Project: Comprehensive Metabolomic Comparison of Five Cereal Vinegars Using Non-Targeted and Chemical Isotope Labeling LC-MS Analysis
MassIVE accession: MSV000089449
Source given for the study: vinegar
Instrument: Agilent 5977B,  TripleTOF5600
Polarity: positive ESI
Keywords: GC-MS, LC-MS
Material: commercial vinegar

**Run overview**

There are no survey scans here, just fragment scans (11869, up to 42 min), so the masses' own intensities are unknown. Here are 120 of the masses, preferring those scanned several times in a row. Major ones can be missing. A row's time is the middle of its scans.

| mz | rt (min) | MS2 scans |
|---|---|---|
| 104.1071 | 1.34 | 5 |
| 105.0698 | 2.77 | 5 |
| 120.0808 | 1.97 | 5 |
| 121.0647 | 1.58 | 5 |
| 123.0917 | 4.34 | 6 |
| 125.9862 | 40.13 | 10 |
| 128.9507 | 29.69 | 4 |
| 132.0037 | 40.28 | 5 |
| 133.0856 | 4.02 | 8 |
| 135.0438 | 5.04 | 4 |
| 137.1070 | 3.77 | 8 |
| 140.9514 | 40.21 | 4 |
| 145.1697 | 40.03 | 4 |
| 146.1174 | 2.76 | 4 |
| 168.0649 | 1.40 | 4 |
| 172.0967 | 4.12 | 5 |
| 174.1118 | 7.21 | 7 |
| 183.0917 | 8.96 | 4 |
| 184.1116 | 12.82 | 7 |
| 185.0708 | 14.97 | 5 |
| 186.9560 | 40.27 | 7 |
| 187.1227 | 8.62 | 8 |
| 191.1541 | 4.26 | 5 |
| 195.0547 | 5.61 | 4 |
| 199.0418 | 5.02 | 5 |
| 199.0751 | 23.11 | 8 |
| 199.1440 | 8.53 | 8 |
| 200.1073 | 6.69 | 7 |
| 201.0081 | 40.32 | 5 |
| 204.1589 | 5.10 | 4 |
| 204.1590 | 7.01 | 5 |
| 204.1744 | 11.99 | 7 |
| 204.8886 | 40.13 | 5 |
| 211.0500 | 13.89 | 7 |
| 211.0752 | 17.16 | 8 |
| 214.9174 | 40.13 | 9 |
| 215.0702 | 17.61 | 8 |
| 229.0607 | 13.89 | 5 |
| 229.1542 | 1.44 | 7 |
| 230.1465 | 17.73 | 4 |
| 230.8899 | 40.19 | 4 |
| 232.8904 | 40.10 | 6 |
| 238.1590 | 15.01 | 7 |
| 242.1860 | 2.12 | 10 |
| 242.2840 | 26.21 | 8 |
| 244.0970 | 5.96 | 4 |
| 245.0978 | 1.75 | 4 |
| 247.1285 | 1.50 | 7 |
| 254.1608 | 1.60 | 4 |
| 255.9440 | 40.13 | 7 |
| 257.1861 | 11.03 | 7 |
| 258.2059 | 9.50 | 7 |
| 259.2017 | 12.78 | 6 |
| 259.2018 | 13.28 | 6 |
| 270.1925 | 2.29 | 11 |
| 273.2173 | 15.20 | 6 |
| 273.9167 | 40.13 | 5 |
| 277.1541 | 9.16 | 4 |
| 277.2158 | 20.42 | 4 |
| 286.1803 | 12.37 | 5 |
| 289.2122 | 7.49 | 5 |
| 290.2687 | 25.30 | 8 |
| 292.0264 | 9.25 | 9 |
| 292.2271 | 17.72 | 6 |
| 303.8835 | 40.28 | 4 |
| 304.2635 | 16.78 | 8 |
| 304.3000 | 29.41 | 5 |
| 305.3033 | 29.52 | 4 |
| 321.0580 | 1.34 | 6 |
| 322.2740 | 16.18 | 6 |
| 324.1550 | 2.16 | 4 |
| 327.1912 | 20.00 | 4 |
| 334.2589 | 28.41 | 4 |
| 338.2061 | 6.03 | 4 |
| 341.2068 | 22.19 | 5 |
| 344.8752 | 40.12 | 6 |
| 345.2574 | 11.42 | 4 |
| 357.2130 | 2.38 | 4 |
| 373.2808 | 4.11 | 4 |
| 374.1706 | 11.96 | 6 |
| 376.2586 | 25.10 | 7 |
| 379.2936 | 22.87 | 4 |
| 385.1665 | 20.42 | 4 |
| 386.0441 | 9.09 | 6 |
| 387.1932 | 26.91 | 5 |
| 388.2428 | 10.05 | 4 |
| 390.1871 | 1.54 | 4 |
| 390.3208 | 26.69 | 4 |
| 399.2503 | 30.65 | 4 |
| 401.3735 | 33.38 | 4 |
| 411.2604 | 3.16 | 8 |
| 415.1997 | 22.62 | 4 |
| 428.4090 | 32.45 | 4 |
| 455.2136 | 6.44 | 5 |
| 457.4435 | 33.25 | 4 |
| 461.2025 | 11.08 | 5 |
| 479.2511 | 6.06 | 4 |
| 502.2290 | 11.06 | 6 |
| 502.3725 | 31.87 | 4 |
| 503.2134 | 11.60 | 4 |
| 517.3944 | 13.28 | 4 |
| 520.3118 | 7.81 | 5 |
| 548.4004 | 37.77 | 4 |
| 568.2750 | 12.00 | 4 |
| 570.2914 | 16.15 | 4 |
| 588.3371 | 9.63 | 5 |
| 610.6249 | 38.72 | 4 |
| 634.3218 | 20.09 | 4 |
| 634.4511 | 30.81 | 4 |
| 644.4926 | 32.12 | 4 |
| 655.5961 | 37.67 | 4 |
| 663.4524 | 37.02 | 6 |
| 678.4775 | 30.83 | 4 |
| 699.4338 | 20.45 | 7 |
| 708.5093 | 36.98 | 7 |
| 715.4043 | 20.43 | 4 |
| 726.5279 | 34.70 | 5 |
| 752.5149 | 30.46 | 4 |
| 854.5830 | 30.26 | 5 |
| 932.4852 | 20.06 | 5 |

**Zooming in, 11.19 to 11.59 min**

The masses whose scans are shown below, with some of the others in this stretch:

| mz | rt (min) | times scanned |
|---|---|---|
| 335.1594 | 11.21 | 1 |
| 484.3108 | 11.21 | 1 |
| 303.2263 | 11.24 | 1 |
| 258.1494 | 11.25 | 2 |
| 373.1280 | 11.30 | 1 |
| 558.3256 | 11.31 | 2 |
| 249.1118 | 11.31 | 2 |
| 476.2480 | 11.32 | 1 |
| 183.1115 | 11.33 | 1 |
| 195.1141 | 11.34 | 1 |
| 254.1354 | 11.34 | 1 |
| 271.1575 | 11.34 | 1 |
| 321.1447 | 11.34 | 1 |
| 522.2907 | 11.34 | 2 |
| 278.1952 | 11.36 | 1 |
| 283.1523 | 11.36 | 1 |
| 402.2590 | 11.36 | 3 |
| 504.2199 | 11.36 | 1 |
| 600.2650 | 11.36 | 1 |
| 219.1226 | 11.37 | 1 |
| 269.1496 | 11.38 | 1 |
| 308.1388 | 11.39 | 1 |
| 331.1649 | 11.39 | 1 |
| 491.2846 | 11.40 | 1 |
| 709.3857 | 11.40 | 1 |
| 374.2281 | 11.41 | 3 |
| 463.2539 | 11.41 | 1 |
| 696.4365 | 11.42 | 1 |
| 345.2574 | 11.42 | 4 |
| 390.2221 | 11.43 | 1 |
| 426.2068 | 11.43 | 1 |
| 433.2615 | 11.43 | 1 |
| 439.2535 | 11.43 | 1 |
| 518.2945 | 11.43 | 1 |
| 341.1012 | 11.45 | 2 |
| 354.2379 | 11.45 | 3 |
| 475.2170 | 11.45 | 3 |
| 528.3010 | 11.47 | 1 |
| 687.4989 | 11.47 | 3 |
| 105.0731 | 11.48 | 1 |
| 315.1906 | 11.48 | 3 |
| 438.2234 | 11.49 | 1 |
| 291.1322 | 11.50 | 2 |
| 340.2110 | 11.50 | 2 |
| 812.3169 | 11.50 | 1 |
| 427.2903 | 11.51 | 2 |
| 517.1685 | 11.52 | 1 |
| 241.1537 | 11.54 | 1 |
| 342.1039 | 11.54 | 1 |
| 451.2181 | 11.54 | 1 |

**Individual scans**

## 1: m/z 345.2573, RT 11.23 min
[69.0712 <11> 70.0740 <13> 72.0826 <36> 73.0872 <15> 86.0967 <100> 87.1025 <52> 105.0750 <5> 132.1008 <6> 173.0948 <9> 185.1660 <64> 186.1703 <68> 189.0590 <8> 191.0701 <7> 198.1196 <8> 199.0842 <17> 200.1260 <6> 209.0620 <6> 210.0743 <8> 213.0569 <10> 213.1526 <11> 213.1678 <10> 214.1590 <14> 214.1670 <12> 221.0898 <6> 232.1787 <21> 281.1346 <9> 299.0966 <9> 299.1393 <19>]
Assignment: Fragments with one fitting formula: 86.0967 C5H12N+, 69.0712 C5H9+. Formula: undetermined. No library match.

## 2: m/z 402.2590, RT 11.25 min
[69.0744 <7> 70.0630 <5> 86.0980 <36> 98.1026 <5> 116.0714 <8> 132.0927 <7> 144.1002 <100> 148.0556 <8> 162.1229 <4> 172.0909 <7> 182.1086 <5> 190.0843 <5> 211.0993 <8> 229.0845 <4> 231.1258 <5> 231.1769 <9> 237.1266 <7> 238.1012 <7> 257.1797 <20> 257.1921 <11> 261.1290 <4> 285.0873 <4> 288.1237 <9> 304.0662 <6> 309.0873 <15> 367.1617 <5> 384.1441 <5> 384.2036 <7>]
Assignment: Composition C19H36N3O6+; not identified further. This scan alone may not settle the call. Much of the strong signal is not assigned to this ion.

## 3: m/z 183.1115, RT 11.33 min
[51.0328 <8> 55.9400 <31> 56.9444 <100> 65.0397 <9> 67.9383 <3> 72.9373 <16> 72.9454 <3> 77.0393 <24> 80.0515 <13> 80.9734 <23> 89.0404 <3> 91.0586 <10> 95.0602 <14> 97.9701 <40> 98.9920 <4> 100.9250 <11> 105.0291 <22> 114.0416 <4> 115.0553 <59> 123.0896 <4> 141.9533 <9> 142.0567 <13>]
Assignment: Fragments with one fitting formula: 95.0602 C5H7N2+. Formula: undetermined. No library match.

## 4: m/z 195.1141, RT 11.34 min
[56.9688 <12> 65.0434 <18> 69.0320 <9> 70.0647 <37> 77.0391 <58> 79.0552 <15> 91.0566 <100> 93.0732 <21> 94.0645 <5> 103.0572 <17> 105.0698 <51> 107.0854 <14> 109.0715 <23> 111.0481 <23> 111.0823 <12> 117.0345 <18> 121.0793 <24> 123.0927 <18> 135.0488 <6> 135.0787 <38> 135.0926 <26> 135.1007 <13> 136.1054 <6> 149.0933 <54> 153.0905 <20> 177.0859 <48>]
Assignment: Losses from the precursor: C2H4O2 to 135.0926. Fragments with one fitting formula: 123.0927 C7H11N2+, 107.0854 C8H11+, 105.0698 C8H9+, 79.0552 C6H7+, 77.0391 C6H5+, 70.0647 C4H8N+. Formula: undetermined. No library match.

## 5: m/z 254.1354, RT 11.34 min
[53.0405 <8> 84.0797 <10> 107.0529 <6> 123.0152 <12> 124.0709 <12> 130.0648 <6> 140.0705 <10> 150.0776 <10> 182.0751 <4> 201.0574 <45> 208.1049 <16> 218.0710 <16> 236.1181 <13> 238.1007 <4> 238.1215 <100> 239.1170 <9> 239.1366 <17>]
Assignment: Fragments with one fitting formula: 84.0797 C5H10N+. Formula: undetermined. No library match.

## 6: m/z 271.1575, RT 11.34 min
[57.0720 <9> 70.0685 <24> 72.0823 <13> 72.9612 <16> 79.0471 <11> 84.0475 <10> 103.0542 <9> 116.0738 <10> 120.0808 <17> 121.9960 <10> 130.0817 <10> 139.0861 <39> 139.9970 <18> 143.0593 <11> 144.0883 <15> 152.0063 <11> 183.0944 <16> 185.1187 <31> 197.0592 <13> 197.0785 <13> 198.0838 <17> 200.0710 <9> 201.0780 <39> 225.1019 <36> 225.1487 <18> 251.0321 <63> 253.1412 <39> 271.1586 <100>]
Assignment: Fragments with one fitting formula: 120.0808 C8H10N+. Formula: undetermined. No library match.

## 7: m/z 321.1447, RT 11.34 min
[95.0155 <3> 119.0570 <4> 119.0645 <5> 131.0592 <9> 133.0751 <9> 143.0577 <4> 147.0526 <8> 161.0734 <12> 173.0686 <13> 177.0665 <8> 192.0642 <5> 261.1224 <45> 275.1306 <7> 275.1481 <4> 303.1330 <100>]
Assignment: Ranked ion formulas (unconfirmed): C16H21N2O5+ 0.56. If right, neutral C16H20N2O5, [M+H]+. Under C16H21N2O5+: assigned ions: 303.1330 C16H19N2O4+, 261.1224 C14H17N2O3+, 192.0642 C10H10NO3+, 177.0665 C9H9N2O2+, 133.0751 C8H9N2+, 131.0592 C8H7N2+. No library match.

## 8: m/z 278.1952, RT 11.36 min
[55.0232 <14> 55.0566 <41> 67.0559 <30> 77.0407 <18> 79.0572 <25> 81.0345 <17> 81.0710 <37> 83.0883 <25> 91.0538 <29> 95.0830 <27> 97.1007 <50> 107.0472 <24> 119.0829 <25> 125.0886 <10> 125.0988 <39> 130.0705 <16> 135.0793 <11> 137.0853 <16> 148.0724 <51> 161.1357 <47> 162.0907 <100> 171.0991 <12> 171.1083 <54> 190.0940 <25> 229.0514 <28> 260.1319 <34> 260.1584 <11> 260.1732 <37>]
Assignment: Fragments with one fitting formula: 97.1007 C7H13+, 81.0710 C6H9+. Formula: undetermined. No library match.

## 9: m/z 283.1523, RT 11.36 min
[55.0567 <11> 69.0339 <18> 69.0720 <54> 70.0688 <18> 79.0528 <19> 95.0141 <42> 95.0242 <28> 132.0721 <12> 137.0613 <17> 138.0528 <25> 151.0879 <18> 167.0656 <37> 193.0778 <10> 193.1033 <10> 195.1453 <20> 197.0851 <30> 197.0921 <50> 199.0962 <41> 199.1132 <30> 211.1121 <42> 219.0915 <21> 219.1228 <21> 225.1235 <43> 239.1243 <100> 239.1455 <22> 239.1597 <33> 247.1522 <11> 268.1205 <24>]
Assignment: Formula: undetermined. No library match.

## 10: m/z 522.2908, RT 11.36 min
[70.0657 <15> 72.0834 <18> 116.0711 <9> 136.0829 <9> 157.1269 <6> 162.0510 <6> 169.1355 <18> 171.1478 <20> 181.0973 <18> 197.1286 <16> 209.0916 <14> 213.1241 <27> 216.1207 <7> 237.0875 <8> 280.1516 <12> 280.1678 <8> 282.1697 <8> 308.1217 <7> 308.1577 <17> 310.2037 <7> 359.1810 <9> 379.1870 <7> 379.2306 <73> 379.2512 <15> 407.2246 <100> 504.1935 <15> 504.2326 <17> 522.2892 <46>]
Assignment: C25H40N5O7+; most likely C25H39N5O7 as [M+H]+. No structure assigned. This scan alone may not settle the call.
Possible structures for C25H39N5O7 [M+H]+ (probability): CC(C)C(NC(=O)C1CCCN1C(=O)C1CCC(=O)N1)C(=O)NC(C(=O)N1CCCC1C(=O)O)C(C)C (in silico) 0.10; none of these 0.90
Peaks: 522.2892 C25H40N5O7+ (precursor); 379.1870 C19H27N2O6+ (loss of C6H13N3O); 359.1810 C16H27N2O7+ (loss of C9H13N3); 308.1577 C10H22N5O6+; 308.1217 C9H18N5O7+; 280.1516 C10H22N3O6+; 237.0875 C11H13N2O4+; 213.1241 C10H17N2O3+; 209.0916 C10H13N2O3+; 197.1286 C10H17N2O2+; 181.0973 C9H13N2O2+; 162.0510 C4H8N3O4+; 116.0711 C5H10NO2+; 70.0657 C4H8N+

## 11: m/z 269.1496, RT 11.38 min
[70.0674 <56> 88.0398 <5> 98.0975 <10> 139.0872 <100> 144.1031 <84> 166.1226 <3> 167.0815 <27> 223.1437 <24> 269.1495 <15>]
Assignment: C13H21N2O4+; most likely C13H20N2O4 as [M+H]+. No structure assigned. Class: Carboxylic acids and derivatives.
Peaks: 269.1495 C13H21N2O4+ (precursor); 223.1437 C12H19N2O2+ (loss of CH2O2); 167.0815 C8H11N2O2+ (loss of C5H10O2); 144.1031 C7H14NO2+ (loss of C6H7NO2); 139.0872 C7H11N2O+ (loss of C6H10O3); 98.0975 C6H12N+ (loss of C7H9NO4); 88.0398 C3H6NO2+ (loss of C10H15NO2)

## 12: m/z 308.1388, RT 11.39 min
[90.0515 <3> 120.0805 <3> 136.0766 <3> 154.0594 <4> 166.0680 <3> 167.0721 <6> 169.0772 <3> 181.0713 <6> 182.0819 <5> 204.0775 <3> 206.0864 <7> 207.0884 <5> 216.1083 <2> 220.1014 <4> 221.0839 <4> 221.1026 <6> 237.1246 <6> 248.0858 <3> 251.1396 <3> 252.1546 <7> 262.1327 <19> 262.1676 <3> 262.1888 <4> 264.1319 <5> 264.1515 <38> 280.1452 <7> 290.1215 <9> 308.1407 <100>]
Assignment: Ion formula probably C18H18N3O2+.
Peaks: 308.1407 C18H18N3O2+ (precursor); 280.1452 C17H18N3O+ (loss of CO); 264.1515 C17H18N3+ (loss of CO2); 262.1327 C17H16N3+ (loss of CH2O2); 204.0775 C10H10N3O2+ (loss of C8H8); 169.0772 C11H9N2+ (loss of C7H9NO2); 136.0766 C8H10NO+ (loss of C10H8N2O); 120.0805 C8H10N+ (loss of C10H8N2O2)

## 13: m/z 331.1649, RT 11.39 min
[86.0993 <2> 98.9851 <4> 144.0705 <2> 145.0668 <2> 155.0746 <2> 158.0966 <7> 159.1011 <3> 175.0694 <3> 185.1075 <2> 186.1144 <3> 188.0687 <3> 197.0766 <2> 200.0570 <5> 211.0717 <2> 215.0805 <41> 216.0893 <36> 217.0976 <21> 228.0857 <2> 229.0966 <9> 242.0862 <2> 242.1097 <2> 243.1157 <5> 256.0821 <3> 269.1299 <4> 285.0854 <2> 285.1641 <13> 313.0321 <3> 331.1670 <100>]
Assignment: C18H23N2O4+; most likely C18H22N2O4 as [M+H]+. No structure assigned.
Peaks: 331.1670 C18H23N2O4+ (precursor); 269.1299 C16H17N2O2+ (loss of C2H6O2); 229.0966 C13H13N2O2+ (loss of C5H10O2); 217.0976 C12H13N2O2+ (loss of C6H10O2); 215.0805 C12H11N2O2+ (loss of C6H12O2); 211.0717 C9H11N2O4+ (loss of C9H12); 185.1075 C12H13N2+ (loss of C6H10O4); 158.0966 C11H12N+ (loss of C7H11NO4)

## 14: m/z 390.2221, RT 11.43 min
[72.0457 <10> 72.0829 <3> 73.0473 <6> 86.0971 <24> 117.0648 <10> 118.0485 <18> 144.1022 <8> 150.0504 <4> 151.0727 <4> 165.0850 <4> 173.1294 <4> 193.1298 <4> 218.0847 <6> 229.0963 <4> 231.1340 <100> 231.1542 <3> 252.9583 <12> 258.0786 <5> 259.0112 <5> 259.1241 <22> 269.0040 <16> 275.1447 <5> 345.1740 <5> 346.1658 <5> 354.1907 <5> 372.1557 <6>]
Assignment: Fragments with one fitting formula: 117.0648 C4H9N2O2+, 86.0971 C5H12N+, 72.0457 C3H6NO+. Formula: undetermined. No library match.

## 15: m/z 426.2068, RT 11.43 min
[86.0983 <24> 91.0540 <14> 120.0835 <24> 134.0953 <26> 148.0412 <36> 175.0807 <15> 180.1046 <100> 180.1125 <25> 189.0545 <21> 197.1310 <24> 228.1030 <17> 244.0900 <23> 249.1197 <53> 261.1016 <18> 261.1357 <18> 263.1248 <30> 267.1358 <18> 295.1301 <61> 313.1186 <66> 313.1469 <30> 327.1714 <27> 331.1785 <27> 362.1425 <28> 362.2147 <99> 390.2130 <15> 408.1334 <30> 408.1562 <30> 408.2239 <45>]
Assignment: Fragments with one fitting formula: 91.0540 C7H7+. Formula: undetermined. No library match.

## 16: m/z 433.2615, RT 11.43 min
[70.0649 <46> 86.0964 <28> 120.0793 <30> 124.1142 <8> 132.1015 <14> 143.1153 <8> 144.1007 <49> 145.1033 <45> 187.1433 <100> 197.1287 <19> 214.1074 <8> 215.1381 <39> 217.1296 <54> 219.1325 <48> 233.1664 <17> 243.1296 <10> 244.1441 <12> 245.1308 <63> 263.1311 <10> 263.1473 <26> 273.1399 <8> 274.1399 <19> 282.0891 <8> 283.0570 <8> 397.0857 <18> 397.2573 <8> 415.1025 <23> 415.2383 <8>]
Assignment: Fragments with one fitting formula: 86.0964 C5H12N+, 70.0649 C4H8N+. Formula: undetermined. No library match.

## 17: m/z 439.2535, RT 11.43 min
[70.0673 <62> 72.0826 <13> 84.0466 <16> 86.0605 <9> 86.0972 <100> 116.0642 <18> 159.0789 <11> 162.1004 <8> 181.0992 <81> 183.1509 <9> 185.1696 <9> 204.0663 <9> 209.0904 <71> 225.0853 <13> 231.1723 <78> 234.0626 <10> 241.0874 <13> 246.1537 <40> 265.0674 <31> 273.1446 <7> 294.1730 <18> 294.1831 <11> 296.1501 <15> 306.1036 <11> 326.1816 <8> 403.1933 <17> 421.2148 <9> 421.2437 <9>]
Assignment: Ion formula probably C21H35N4O6+.
Possible structures for C21H34N4O6 [M+H]+ (probability): CCC(C)C(NC(=O)C1CCCN1C(=O)C(N)CCC(=O)O)C(=O)N1CCCC1C=O 0.06; C=C(NC(C)=O)C(=O)N1CCCC1C(=O)NC(C(=O)NC(C(=O)O)C(C)C)C(C)CC (in silico) 0.04; none of these 0.90
Peaks: 421.2437 C21H33N4O5+ (loss of H2O); 296.1501 C15H22NO5+ (loss of C6H13N3O); 273.1446 C12H21N2O5+ (loss of C9H14N2O); 241.0874 C15H13O3+; 231.1723 C11H23N2O3+; 225.0853 C10H13N2O4+; 204.0663 C11H10NO3+; 86.0972 C5H12N+; 86.0605 C4H8NO+

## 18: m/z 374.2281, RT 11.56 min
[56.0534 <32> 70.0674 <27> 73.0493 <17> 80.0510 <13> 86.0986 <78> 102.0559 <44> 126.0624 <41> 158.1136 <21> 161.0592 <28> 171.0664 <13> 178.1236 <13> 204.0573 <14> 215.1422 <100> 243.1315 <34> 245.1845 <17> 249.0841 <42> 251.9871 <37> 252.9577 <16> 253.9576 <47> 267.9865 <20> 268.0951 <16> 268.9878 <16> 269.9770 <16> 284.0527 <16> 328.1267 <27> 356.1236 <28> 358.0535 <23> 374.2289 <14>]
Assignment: Ion formula probably C17H32N3O6+. Much of the strong signal is not assigned to this ion.

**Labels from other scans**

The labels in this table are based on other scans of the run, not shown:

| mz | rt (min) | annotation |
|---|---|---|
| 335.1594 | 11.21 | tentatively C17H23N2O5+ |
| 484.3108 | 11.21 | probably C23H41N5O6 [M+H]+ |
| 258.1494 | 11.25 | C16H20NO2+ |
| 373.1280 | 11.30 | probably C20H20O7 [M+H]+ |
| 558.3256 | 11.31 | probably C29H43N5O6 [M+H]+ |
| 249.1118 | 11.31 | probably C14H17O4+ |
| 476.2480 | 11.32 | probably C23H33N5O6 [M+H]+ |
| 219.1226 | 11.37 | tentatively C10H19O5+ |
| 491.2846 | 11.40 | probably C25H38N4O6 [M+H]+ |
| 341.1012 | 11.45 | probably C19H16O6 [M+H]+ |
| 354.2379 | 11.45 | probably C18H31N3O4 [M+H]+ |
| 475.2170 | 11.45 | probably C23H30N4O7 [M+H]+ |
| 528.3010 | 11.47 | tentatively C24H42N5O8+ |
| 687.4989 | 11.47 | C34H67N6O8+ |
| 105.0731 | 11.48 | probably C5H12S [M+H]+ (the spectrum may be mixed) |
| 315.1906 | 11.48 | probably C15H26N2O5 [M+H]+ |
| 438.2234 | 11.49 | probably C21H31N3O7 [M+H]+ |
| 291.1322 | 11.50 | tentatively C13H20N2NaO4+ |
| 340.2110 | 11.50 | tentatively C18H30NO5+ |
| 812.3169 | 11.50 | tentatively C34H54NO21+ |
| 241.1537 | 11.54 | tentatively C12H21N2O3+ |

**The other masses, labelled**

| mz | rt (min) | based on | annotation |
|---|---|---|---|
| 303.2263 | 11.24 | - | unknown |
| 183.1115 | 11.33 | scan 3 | unknown |
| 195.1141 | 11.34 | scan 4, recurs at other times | unknown (perhaps background, or a peak's tail) |
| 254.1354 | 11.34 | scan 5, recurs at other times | unknown (perhaps background, or a peak's tail) |
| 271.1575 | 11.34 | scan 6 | unknown |
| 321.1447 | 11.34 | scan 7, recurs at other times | unknown (perhaps background, or a peak's tail) |
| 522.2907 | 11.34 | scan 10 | probably C25H39N5O7 [M+H]+ |
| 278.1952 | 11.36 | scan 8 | unknown |
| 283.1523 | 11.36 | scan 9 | unknown |
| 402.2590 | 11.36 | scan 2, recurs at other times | probably C19H36N3O6+ (the spectrum may be mixed) (perhaps background, or a peak's tail) |
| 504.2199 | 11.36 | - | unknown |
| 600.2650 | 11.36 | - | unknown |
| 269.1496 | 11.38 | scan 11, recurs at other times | probably C13H20N2O4 [M+H]+ (perhaps background, or a peak's tail) |
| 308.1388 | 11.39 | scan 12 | tentatively C18H18N3O2+ |
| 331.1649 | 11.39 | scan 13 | probably C18H22N2O4 [M+H]+ |
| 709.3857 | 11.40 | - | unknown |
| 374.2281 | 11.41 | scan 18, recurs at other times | tentatively C17H32N3O6+ (the spectrum may be mixed) (perhaps background, or a peak's tail) |
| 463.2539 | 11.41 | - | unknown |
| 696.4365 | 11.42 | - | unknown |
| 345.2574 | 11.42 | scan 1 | unknown |
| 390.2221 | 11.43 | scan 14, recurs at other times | unknown (perhaps background, or a peak's tail) |
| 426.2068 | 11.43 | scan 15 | unknown |
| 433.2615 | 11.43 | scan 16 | unknown |
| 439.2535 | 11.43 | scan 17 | tentatively C21H35N4O6+ |
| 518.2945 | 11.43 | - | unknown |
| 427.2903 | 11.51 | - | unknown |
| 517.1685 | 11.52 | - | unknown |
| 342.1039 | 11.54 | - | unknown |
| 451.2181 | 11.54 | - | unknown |